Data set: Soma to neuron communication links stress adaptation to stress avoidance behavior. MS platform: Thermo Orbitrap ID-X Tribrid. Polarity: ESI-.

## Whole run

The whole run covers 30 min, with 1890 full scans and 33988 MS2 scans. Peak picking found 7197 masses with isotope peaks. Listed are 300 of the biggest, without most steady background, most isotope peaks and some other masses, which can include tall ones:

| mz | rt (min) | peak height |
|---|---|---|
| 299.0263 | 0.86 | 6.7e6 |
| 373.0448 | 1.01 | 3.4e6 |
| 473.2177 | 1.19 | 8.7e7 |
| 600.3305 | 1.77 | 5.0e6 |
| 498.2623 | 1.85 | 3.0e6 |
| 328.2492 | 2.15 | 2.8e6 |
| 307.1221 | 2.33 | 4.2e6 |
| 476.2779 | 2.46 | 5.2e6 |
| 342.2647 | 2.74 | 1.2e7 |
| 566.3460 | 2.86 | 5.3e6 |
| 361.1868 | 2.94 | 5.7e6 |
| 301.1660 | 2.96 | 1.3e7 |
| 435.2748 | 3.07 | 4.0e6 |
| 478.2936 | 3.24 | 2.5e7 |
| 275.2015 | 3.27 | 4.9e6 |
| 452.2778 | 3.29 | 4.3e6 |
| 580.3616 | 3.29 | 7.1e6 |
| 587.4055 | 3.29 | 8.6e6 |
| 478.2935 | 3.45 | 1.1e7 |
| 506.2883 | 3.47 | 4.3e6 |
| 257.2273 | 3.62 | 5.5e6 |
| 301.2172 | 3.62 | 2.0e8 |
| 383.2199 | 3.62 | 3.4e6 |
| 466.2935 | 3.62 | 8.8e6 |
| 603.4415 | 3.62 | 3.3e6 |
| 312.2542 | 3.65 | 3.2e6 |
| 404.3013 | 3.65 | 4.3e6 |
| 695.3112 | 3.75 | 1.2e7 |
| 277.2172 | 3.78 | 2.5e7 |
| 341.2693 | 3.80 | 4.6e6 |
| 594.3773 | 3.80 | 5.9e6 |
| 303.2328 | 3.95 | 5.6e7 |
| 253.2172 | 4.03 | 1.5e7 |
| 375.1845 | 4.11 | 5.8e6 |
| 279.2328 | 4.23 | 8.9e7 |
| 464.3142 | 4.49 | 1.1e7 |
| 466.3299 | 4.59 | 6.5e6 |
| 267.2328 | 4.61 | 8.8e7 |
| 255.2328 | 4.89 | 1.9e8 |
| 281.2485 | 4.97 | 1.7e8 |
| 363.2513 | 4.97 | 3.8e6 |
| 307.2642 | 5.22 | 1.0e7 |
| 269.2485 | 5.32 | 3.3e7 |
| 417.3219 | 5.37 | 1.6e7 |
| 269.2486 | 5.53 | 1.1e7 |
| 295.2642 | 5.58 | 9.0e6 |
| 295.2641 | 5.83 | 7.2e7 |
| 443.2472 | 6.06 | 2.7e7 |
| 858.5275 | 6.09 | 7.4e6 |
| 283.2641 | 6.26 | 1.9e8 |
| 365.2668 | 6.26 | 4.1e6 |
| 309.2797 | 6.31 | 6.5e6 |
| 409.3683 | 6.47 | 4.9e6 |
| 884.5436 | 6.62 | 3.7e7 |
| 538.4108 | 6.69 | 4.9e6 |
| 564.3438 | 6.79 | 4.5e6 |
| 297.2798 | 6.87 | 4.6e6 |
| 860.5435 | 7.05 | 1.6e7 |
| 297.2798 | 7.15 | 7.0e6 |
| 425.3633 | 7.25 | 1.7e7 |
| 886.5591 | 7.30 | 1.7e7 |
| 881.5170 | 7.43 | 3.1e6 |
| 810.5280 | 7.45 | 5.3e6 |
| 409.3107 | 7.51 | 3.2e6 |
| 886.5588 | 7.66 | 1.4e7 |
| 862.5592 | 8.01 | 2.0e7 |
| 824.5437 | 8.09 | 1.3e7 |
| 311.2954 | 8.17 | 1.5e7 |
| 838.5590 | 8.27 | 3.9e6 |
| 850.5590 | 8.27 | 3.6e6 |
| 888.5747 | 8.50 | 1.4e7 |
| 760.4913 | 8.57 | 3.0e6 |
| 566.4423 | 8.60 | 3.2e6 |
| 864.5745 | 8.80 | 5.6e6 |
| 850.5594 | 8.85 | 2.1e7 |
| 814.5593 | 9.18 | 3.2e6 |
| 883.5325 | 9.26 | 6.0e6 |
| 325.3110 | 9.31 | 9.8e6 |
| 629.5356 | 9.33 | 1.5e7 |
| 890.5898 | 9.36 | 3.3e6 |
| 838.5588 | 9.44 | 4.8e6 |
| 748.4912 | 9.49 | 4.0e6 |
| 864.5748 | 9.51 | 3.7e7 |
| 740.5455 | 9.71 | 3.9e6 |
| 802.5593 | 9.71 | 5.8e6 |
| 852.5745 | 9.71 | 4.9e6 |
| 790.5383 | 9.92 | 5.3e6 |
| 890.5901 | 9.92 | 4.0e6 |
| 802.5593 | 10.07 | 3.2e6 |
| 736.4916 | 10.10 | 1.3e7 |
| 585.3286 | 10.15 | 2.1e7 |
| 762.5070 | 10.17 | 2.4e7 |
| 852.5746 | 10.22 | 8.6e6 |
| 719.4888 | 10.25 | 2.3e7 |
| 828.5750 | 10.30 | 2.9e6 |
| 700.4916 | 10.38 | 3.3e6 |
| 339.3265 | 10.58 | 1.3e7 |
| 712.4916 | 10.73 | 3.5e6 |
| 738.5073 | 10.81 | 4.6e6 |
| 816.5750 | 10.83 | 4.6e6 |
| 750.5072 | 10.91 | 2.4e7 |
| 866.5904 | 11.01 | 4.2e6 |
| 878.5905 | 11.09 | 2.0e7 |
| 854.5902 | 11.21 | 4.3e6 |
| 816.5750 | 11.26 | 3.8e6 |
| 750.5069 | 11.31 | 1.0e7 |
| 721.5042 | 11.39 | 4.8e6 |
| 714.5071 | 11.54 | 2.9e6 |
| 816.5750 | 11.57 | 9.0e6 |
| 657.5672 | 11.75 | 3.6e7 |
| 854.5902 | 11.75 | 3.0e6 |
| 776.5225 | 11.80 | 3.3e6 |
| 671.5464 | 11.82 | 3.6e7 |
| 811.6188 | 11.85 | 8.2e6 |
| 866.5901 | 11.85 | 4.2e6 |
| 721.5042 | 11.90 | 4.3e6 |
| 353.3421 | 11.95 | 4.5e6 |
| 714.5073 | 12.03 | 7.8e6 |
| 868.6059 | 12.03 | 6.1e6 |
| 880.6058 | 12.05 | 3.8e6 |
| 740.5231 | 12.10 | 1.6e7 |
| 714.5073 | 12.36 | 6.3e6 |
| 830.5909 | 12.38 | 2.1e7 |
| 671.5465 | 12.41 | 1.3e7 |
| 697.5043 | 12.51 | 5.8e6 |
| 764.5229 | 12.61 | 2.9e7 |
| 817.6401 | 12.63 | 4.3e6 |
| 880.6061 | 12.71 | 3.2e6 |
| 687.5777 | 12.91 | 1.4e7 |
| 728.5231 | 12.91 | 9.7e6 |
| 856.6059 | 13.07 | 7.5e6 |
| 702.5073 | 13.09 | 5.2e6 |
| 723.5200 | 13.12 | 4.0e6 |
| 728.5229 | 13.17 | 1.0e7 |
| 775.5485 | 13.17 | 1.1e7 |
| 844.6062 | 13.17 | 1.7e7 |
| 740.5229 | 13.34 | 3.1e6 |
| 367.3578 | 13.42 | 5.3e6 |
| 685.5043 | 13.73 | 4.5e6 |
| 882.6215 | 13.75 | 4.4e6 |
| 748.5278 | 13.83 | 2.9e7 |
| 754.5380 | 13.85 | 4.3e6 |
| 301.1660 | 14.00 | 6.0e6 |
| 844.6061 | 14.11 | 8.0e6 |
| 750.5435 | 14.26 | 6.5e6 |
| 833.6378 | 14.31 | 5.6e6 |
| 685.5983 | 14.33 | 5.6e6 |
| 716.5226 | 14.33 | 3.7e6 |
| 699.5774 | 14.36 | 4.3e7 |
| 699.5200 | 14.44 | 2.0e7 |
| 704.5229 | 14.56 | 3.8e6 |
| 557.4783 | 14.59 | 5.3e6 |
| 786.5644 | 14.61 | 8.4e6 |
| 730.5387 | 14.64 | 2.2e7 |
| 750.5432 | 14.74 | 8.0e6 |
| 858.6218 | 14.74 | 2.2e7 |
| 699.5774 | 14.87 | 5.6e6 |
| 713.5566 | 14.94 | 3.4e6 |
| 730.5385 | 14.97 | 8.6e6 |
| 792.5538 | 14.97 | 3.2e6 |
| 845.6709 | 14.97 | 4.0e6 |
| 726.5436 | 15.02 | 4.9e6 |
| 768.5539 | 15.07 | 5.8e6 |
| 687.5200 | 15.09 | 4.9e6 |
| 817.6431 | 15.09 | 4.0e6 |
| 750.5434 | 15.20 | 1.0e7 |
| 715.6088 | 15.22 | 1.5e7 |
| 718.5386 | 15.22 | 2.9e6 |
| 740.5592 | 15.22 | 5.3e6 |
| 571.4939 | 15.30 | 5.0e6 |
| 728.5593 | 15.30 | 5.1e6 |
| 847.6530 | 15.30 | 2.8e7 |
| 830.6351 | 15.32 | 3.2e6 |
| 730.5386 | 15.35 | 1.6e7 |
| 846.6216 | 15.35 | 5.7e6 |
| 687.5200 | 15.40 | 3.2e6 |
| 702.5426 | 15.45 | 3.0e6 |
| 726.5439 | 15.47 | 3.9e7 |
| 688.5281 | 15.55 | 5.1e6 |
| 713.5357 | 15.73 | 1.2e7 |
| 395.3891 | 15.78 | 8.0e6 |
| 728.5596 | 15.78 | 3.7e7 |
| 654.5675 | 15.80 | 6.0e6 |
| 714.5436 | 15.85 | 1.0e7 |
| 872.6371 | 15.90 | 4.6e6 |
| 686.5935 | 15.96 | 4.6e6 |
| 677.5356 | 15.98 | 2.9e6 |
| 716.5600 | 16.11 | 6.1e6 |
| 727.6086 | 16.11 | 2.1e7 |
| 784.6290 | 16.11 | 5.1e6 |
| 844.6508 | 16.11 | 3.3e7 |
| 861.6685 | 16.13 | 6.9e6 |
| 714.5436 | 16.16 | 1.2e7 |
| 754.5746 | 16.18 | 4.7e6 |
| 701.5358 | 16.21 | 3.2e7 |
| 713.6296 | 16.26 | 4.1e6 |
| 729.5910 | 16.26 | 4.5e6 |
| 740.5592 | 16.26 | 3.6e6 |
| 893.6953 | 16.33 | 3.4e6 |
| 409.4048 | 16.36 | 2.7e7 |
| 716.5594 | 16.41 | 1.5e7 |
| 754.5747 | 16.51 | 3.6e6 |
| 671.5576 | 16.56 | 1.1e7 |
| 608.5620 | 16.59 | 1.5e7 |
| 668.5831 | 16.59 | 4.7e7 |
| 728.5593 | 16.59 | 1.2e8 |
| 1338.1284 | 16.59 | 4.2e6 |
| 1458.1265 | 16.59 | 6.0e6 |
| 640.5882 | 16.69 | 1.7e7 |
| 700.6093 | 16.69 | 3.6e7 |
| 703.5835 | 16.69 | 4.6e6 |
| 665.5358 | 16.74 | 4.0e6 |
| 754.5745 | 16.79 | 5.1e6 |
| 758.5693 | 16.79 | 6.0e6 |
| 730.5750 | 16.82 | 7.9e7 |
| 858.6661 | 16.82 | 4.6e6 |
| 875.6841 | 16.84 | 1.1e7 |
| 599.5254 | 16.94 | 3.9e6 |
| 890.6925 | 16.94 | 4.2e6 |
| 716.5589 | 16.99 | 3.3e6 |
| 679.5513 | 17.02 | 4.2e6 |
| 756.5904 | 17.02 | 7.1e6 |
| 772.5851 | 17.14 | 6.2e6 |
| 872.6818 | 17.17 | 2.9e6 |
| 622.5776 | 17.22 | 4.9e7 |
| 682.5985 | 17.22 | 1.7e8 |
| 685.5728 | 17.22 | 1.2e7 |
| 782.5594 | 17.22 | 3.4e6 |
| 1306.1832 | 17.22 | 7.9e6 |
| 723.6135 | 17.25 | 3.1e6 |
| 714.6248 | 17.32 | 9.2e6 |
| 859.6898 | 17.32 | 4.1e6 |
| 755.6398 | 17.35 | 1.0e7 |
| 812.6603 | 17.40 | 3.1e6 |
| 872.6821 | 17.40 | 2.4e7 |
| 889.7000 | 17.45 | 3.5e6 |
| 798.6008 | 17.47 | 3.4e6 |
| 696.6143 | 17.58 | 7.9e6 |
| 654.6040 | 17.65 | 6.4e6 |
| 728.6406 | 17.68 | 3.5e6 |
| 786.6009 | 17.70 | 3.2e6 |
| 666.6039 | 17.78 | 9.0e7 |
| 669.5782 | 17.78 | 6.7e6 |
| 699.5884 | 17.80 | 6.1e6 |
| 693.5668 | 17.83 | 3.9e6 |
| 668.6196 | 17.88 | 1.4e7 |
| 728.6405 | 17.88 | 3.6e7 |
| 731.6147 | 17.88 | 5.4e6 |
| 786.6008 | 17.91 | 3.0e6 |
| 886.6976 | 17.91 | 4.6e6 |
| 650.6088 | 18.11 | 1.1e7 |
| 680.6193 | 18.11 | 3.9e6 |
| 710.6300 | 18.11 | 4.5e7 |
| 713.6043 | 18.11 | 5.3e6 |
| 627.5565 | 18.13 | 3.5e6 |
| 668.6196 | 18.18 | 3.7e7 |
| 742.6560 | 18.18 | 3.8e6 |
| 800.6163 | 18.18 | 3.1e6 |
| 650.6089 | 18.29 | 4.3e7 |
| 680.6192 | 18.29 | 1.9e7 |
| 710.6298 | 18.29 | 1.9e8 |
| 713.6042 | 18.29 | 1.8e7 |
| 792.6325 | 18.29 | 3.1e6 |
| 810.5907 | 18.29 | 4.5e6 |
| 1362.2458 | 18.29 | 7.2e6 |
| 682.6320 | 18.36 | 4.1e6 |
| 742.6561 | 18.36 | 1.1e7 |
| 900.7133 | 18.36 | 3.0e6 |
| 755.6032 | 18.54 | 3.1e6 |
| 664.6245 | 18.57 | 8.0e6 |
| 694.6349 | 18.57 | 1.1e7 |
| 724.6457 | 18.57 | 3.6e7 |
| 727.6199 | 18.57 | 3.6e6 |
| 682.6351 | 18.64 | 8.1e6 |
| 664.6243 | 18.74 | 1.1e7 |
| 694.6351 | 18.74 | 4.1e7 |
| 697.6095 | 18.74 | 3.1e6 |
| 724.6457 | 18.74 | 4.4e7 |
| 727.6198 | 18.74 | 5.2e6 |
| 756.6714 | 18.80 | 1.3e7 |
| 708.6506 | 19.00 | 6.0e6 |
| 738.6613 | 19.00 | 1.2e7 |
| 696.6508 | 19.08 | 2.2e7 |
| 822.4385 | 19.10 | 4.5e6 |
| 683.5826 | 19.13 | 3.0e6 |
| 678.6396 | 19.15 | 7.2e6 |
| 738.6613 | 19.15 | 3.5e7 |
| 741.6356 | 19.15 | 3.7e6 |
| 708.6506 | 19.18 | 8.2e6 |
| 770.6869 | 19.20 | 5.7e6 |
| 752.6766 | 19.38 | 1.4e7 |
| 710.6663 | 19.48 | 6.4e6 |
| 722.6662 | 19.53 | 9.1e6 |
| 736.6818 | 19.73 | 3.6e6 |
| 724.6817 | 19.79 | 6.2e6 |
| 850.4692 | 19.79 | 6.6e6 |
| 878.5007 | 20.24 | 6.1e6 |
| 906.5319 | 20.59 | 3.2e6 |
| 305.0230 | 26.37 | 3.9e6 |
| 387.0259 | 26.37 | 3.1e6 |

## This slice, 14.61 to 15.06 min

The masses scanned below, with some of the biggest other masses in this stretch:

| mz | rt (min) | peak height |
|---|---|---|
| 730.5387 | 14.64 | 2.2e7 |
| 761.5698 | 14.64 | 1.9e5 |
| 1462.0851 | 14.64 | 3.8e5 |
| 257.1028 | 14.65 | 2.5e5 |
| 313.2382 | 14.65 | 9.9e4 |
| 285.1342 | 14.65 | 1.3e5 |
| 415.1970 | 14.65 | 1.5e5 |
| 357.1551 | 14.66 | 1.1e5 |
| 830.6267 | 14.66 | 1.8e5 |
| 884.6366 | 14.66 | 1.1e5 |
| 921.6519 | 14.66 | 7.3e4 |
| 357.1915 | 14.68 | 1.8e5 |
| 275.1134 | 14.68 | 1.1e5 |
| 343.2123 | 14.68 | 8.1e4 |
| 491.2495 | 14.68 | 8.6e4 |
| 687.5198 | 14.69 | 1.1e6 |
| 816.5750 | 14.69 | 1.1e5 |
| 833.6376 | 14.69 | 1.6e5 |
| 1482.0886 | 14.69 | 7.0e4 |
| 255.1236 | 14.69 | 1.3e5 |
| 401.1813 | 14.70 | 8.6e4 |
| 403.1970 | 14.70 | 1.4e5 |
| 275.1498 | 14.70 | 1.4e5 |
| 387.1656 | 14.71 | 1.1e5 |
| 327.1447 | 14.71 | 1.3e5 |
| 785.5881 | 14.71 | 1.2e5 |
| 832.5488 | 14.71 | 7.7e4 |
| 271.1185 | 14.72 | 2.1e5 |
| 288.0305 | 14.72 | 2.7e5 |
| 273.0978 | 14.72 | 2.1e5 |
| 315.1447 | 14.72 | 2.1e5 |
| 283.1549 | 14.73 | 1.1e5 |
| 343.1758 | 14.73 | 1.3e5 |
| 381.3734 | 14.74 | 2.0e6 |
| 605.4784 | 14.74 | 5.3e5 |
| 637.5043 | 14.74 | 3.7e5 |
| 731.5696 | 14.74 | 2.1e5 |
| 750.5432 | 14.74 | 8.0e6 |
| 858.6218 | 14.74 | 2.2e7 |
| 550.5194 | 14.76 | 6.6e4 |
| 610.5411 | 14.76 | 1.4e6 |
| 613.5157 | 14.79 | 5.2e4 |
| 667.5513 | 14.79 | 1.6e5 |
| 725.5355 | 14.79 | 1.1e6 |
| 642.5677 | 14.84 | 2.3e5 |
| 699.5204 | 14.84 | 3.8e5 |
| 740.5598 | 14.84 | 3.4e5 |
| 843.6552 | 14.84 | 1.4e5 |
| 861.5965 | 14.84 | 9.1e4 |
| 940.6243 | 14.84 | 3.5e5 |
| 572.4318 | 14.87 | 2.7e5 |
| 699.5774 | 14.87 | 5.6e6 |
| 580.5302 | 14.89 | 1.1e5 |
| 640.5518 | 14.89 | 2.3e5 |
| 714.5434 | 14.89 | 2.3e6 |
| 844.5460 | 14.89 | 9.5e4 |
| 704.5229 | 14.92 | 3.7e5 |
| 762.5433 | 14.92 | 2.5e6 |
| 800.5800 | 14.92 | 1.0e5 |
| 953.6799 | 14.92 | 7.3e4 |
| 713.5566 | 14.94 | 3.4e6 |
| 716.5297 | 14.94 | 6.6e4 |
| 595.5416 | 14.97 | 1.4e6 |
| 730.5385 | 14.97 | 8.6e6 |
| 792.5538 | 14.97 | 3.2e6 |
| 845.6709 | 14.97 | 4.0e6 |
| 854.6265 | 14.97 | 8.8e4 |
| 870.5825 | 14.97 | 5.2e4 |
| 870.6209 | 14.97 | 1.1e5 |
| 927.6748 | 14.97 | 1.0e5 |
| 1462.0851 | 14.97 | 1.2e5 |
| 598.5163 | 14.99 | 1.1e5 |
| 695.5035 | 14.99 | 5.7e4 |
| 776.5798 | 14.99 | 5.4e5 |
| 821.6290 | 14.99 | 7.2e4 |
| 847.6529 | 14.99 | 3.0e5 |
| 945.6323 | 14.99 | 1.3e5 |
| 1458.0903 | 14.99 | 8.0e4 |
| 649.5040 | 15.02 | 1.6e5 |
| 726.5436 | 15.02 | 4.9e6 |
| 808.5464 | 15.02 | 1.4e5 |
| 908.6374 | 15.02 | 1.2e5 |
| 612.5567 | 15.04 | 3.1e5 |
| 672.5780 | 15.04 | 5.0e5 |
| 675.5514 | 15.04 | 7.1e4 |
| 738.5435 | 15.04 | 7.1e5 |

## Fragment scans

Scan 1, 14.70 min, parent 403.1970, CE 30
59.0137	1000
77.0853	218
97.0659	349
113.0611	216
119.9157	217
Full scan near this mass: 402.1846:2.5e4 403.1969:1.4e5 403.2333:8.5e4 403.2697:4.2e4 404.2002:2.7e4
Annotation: Ion formula C19H31O9-; adduct and structure open. Confidence 0.95.
Fragment ions: 59.0137 = C2H3O2-; 97.0659 = C6H9O-; 113.0611 = C6H9O2-

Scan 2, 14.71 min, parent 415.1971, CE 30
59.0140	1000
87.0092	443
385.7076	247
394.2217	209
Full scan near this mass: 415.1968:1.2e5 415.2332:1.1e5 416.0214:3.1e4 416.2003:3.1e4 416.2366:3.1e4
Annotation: Ion formula probably C20H31O9-. Confidence 0.64. The spectrum may be mixed.
Fragment ions: 59.0140 = C2H3O2-; 87.0092 = C3H3O3-

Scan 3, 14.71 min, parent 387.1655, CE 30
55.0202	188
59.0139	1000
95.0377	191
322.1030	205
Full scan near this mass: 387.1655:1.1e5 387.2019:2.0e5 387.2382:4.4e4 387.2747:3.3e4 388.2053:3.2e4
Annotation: Ion formula probably C18H27O9-. Confidence 0.80. The spectrum may be mixed.
Fragment ions: 59.0139 = C2H3O2-

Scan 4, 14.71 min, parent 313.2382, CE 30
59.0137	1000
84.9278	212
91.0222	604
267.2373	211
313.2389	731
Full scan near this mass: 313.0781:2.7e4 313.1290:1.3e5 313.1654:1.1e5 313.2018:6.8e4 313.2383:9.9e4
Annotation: Ion formula C18H33O4-; adduct and structure open. A better scan would help confirm this. The spectrum may be mixed.

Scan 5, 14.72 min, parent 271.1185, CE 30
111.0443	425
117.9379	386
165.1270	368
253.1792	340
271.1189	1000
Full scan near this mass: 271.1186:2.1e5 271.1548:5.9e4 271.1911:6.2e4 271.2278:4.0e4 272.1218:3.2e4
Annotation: Ion formula probably C13H19O6-. A better scan would help confirm this.

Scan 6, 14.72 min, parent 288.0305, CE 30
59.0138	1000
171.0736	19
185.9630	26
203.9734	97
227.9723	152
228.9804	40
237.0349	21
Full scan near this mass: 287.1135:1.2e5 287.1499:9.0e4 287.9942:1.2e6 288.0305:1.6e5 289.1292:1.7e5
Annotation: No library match. Formula candidates: C11H12Cl2N3O2-, score 0.11. The spectrum may be mixed.

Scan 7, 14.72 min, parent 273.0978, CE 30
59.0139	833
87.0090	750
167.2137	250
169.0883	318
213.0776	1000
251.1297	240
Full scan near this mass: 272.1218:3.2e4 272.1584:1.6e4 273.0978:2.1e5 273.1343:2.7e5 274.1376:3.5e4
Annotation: Ion formula C12H17O7-; adduct and structure open. Confidence 0.99.
Fragment ions: 59.0139 = C2H3O2-; 87.0090 = C3H3O3- loss of C9H14O4; 213.0776 = C10H13O5- loss of C2H4O2

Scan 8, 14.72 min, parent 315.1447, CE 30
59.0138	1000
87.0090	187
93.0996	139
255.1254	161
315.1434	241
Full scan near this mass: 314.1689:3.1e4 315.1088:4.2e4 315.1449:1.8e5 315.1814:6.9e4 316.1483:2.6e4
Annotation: Ion formula C15H23O7-; adduct and structure open. A better scan would help confirm this. Confidence 0.93.
Fragment ions: 59.0138 = C2H3O2-; 87.0090 = C3H3O3-; 315.1434 = C15H23O7- (precursor)

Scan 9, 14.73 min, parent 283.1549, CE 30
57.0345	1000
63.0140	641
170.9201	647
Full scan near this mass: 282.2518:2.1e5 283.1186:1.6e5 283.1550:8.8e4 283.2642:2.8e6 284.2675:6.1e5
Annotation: Ion formula probably C15H23O5-. The spectrum may be mixed.

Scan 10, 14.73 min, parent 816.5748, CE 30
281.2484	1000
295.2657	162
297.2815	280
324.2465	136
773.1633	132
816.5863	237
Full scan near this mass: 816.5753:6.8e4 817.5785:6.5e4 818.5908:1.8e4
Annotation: Ion formula probably C44H83NO10P-. Confidence 0.80. Likely class: Glycerophospholipids.
Fragment ions: 281.2484 = C18H33O2-

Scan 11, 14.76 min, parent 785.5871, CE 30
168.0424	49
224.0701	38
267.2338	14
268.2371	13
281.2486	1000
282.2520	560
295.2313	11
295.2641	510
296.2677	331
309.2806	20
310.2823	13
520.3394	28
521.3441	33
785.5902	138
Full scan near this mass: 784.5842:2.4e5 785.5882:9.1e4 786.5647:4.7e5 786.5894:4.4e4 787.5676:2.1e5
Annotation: Probably PC 36:2, C44H84NO8P, as [M-H]-. What was isolated is the M+1 isotope of that ion. Confidence 0.89.

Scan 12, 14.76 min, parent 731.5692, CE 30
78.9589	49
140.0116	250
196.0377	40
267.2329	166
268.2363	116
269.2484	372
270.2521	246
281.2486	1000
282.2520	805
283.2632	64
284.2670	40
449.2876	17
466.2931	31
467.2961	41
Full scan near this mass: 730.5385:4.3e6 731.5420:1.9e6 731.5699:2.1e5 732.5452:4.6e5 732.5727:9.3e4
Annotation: Tentatively the lipid PE-Cer 38:1;O3 (C40H81N2O7P, [M-H]-). Confidence 0.72. The spectrum may be mixed.
Fragment ions: 78.9589 = O3P-; 140.0116 = C2H7NO4P-; 267.2329 = C17H31O2-; 269.2484 = C17H33O2-; 281.2486 = C18H33O2-

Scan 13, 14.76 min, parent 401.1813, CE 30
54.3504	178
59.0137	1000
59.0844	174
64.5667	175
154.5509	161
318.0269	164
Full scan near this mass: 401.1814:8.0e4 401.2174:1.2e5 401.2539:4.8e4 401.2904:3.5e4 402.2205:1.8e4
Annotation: Ion formula probably C19H29O9-. Confidence 0.55. The spectrum may be mixed.
Fragment ions: 59.0137 = C2H3O2-

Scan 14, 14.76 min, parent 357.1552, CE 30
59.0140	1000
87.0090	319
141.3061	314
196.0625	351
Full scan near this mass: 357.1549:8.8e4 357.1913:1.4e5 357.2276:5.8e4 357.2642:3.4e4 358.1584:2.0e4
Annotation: Ion formula C17H25O8-; adduct and structure open. A better scan would help confirm this. Confidence 0.95. The spectrum may be mixed.
Fragment ions: 59.0140 = C2H3O2-; 87.0090 = C3H3O3-

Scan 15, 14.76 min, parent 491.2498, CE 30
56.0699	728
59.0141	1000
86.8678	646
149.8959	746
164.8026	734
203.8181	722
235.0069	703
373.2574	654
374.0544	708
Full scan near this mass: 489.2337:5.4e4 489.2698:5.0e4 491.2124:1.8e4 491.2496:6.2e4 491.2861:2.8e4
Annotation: Ion formula probably C23H39O11-. A better scan would help confirm this. Some main peaks are unassigned, so the spectrum may be mixed.

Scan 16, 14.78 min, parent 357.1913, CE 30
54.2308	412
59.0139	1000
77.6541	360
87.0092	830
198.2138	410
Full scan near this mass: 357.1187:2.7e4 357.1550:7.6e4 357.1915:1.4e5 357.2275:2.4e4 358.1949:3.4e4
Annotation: Ion formula C18H29O7-; adduct and structure open. Confidence 0.94. The spectrum may be mixed.
Fragment ions: 59.0139 = C2H3O2-; 87.0092 = C3H3O3-

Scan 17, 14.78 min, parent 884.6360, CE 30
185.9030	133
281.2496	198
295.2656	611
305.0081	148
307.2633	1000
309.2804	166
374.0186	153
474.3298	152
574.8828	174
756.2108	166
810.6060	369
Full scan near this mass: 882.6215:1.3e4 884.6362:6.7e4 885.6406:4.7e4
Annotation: [M+CH3COO]- of PC 19:1_20:2, C47H88NO8P (rule-based lipid annotation).
Fragment ions: 307.2633 = C20H35O2-; 309.2804 = C20H37O2-

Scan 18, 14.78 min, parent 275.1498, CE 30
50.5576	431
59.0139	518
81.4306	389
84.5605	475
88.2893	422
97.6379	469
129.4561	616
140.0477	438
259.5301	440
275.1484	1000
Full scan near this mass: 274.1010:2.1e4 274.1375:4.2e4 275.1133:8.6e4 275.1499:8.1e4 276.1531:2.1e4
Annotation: Ion formula probably C13H23O6-. A better scan would help confirm this. Some main peaks are unassigned, so the spectrum may be mixed. The spectrum may be mixed.

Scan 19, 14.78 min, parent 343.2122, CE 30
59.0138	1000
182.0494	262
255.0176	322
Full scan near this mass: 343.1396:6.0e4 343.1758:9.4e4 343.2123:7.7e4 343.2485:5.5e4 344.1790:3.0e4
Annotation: Ion formula C18H31O6-; adduct and structure open. Confidence 0.97.
Fragment ions: 59.0138 = C2H3O2-

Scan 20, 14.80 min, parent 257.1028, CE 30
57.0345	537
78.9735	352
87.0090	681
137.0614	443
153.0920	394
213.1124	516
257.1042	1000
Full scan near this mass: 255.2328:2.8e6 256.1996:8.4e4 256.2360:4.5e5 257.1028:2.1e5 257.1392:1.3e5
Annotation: Ion formula C12H17O6-; adduct and structure open. Confidence 0.99.
Fragment ions: 57.0345 = C3H5O-; 87.0090 = C3H3O3- loss of C9H14O3; 137.0614 = C8H9O2- loss of C4H8O4; 153.0920 = C9H13O2- loss of C3H4O4; 213.1124 = C11H17O4- loss of CO2; 257.1042 = C12H17O6- (precursor)

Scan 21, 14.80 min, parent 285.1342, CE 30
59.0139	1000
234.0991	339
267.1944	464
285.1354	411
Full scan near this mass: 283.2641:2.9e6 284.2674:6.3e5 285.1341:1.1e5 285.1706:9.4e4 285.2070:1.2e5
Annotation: Ion formula C14H21O6-; adduct and structure open. A better scan would help confirm this. Confidence 0.90. The spectrum may be mixed.
Fragment ions: 59.0139 = C2H3O2-; 285.1354 = C14H21O6- (precursor)

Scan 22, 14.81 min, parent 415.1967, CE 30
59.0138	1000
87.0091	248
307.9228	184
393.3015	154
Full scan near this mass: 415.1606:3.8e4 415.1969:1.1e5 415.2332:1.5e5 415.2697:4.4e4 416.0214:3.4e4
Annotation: Ion formula probably C20H31O9-. Confidence 0.78. The spectrum may be mixed.
Fragment ions: 59.0138 = C2H3O2-; 87.0091 = C3H3O3-

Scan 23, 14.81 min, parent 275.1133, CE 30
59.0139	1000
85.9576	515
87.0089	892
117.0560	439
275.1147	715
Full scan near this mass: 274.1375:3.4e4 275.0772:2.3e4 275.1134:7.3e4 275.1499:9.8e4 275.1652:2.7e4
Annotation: Ion formula C12H19O7-; adduct and structure open. Confidence 0.95.
Fragment ions: 59.0139 = C2H3O2-; 87.0089 = C3H3O3- loss of C9H16O4; 117.0560 = C5H9O3- loss of C7H10O4; 275.1147 = C12H19O7- (precursor)

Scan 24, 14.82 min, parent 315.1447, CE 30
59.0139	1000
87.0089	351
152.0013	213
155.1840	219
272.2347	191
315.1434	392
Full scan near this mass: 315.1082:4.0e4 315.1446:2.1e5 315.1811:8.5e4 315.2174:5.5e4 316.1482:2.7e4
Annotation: Ion formula probably C15H23O7-. Confidence 0.53.
Fragment ions: 59.0139 = C2H3O2-; 87.0089 = C3H3O3-; 315.1434 = C15H23O7- (precursor)

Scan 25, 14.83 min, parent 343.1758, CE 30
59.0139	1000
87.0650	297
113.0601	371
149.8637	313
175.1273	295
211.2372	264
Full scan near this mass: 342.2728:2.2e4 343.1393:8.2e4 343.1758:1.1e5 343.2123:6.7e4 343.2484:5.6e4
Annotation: Ion formula C17H27O7-; adduct and structure open. Confidence 0.93.
Fragment ions: 59.0139 = C2H3O2-; 113.0601 = C6H9O2-

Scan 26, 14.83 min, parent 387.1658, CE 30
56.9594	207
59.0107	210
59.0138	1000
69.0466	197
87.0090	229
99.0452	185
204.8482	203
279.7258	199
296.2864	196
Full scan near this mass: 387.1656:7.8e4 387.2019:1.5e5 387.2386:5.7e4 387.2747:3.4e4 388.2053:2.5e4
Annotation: Ion formula probably C18H27O9-. A better scan would help confirm this. Confidence 0.90. The spectrum may be mixed.
Fragment ions: 59.0138 = C2H3O2-; 87.0090 = C3H3O3-; 99.0452 = C5H7O2-

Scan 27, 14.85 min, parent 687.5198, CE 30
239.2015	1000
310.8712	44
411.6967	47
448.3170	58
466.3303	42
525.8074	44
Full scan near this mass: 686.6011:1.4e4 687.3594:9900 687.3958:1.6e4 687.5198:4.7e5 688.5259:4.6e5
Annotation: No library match. Formula candidates: C42H71O7-, score 0.68. The first would be C42H72O7 as [M-H]-.

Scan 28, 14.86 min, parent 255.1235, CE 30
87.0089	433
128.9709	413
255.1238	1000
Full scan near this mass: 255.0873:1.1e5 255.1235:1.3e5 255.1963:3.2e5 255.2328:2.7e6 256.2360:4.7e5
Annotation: Ion formula C13H19O5-; adduct and structure open. A better scan would help confirm this. Confidence 0.98. The spectrum may be mixed.
Fragment ions: 87.0089 = C3H3O3- loss of C10H16O2; 255.1238 = C13H19O5- (precursor)

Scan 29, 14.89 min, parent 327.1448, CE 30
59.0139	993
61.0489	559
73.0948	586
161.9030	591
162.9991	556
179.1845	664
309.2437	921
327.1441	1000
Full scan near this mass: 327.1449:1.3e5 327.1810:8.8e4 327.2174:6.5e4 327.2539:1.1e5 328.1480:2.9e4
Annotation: Ion formula C16H23O7-; adduct and structure open. A better scan would help confirm this. The spectrum may be mixed.

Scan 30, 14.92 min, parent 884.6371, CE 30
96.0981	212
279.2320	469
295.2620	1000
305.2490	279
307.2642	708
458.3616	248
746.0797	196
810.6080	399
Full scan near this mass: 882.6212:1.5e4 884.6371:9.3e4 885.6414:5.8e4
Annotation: Ion formula probably C49H91NO10P-.

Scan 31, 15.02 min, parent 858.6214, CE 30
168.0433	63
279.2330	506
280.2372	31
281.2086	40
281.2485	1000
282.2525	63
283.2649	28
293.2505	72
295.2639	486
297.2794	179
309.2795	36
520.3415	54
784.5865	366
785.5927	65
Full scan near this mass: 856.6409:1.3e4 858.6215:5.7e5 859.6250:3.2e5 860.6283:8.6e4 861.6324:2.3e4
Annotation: phosphatidylcholine; PC 37:2; C45H86NO8P; [M+CH3COO]-. Sum composition; the individual chains are not resolved.
Fragment ions: 168.0433 = C4H11NO4P-; 279.2330 = C18H31O2-; 281.2485 = C18H33O2-; 295.2639 = C19H35O2-; 297.2794 = C19H37O2-; 520.3415 = C26H51NO7P-; 784.5865 = C44H83NO8P- loss of C3H6O2

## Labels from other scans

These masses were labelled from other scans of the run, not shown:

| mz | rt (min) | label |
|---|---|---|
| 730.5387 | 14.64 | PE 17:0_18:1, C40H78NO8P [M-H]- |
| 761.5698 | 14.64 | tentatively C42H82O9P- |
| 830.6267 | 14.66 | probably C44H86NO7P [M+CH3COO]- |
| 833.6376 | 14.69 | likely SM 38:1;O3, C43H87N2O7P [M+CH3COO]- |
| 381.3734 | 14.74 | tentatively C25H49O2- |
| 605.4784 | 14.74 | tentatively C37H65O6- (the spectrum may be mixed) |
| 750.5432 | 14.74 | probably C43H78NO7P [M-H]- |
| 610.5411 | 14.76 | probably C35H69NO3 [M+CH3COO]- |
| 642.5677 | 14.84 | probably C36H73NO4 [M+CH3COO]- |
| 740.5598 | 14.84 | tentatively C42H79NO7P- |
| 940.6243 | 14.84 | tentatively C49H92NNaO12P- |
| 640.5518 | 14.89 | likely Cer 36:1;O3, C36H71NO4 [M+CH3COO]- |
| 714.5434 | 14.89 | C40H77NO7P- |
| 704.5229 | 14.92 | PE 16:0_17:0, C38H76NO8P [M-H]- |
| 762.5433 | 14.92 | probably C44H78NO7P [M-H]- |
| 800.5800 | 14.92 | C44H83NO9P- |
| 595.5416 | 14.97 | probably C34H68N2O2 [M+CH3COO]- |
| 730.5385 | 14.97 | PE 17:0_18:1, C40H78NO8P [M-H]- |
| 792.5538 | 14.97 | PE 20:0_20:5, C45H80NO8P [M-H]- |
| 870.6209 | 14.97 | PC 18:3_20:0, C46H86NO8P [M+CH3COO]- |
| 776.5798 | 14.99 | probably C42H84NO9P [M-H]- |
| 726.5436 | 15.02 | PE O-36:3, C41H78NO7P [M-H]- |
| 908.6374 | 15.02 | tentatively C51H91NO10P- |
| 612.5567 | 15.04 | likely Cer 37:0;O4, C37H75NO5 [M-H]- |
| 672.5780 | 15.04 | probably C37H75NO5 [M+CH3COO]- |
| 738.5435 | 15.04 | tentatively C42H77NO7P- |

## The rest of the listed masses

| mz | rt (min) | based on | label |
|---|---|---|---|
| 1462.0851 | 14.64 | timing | probably [2M-H]- of the molecule that gives 730.5387 (PE 17:0_18:1) |
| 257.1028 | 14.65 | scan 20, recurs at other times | C12H17O6- (perhaps background, or a peak's tail) |
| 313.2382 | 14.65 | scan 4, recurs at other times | probably C18H33O4- (the spectrum may be mixed) (perhaps background, or a peak's tail) |
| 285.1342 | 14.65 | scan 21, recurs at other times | probably C14H21O6- (the spectrum may be mixed) (perhaps background, or a peak's tail) |
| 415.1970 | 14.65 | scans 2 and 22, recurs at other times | tentatively C20H31O9- (the spectrum may be mixed) (perhaps background, or a peak's tail) |
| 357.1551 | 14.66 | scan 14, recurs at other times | probably C17H25O8- (the spectrum may be mixed) (perhaps background, or a peak's tail) |
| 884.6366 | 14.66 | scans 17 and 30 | PC 19:1_20:2, C47H88NO8P [M+CH3COO]- |
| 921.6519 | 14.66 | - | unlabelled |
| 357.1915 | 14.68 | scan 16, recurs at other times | C18H29O7- (the spectrum may be mixed) (perhaps background, or a peak's tail) |
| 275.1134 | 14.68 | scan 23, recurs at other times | C12H19O7- (perhaps background, or a peak's tail) |
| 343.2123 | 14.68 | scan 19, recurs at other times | C18H31O6- (perhaps background, or a peak's tail) |
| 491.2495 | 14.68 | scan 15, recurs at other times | tentatively C23H39O11- (the spectrum may be mixed) (perhaps background, or a peak's tail) |
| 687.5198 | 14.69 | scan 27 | unlabelled |
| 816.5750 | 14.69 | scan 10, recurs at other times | tentatively C44H83NO10P- (perhaps background, or a peak's tail) |
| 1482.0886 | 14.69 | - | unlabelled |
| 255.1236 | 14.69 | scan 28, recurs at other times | probably C13H19O5- (the spectrum may be mixed) (perhaps background, or a peak's tail) |
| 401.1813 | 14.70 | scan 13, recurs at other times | tentatively C19H29O9- (the spectrum may be mixed) (perhaps background, or a peak's tail) |
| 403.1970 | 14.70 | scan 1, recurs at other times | C19H31O9- (perhaps background, or a peak's tail) |
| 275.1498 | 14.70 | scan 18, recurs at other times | tentatively C13H23O6- (the spectrum may be mixed) (perhaps background, or a peak's tail) |
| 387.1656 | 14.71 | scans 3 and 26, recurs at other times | tentatively C18H27O9- (the spectrum may be mixed) (perhaps background, or a peak's tail) |
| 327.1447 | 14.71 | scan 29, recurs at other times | probably C16H23O7- (the spectrum may be mixed) (perhaps background, or a peak's tail) |
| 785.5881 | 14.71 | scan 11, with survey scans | probably an isotope peak of 784.5843 |
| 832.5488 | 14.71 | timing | probably [M-H+CH3COONa]- of the molecule that gives 750.5432 (C43H78NO7P) |
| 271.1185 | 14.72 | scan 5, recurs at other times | tentatively C13H19O6- (perhaps background, or a peak's tail) |
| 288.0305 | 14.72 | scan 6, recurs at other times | unlabelled (perhaps background, or a peak's tail) |
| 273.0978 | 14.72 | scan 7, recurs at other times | C12H17O7- (perhaps background, or a peak's tail) |
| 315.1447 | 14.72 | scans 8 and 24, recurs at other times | probably C15H23O7- (perhaps background, or a peak's tail) |
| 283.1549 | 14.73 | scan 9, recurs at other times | tentatively C15H23O5- (the spectrum may be mixed) (perhaps background, or a peak's tail) |
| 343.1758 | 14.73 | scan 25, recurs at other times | C17H27O7- (perhaps background, or a peak's tail) |
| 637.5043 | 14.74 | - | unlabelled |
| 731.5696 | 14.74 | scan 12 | tentatively PE-Cer 38:1;O3, C40H81N2O7P [M-H]- (the spectrum may be mixed) |
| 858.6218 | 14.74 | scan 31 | PC 37:2, C45H86NO8P [M+CH3COO]- |
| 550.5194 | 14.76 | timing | probably [M-H]- of the molecule that gives 610.5411 (C35H69NO3) |
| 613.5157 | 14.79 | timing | probably [M+NO3]- of the molecule that gives 610.5411 (C35H69NO3) |
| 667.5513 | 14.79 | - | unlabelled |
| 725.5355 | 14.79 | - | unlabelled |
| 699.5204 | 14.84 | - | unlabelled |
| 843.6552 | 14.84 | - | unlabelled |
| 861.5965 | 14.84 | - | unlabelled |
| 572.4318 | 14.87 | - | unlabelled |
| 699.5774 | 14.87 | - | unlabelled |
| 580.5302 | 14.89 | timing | probably [M-H]- of the molecule that gives 640.5518 (likely Cer 36:1;O3) |
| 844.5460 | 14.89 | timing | probably [M-H+CH3COONa]- of the molecule that gives 762.5433 (C44H78NO7P) |
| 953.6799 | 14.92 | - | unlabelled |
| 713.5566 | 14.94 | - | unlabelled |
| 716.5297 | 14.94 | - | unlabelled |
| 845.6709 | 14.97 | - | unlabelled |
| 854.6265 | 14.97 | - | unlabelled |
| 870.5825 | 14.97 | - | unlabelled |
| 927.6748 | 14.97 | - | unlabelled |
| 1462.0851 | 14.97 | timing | probably [2M-H]- of the molecule that gives 730.5385 (PE 17:0_18:1) |
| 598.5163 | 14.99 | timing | probably [M+NO3]- of the molecule that gives 595.5416 (C34H68N2O2) |
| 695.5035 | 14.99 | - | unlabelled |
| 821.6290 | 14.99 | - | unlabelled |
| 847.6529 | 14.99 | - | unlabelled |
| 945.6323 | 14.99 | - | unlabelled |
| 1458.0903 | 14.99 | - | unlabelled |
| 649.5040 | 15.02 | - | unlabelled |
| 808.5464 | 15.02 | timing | probably [M-H+CH3COONa]- of the molecule that gives 726.5436 (PE O-36:3) |
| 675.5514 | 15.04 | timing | probably [M+NO3]- of the molecule that gives 612.5567 (likely Cer 37:0;O4) |

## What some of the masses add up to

- At 14.64 min, 2 masses probably come from one molecule, PE 17:0_18:1 (C40H78NO8P): 730.5387 [M-H]- and 1462.0851 [2M-H]-.
- At 14.74 min, 2 masses probably come from one molecule, C43H78NO7P: 750.5432 [M-H]- and 832.5488 [M-H+CH3COONa]-.
- At 14.76 min, 3 masses probably come from one molecule, C35H69NO3: 610.5411 [M+CH3COO]-, 550.5194 [M-H]- and 613.5157 [M+NO3]-.
- At 14.89 min, 2 masses probably come from one molecule, likely Cer 36:1;O3 (C36H71NO4): 640.5518 [M+CH3COO]- and 580.5302 [M-H]-.
- At 14.92 min, 2 masses probably come from one molecule, C44H78NO7P: 762.5433 [M-H]- and 844.5460 [M-H+CH3COONa]-.
- At 14.97 min, 2 masses probably come from one molecule, PE 17:0_18:1 (C40H78NO8P): 730.5385 [M-H]- and 1462.0851 [2M-H]-.
- At 14.97 min, 2 masses probably come from one molecule, C34H68N2O2: 595.5416 [M+CH3COO]- and 598.5163 [M+NO3]-.
- At 15.02 min, 2 masses probably come from one molecule, PE O-36:3 (C41H78NO7P): 726.5436 [M-H]- and 808.5464 [M-H+CH3COONa]-.
- At 15.04 min, 2 masses probably come from one molecule, likely Cer 37:0;O4 (C37H75NO5): 612.5567 [M-H]- and 675.5514 [M+NO3]-.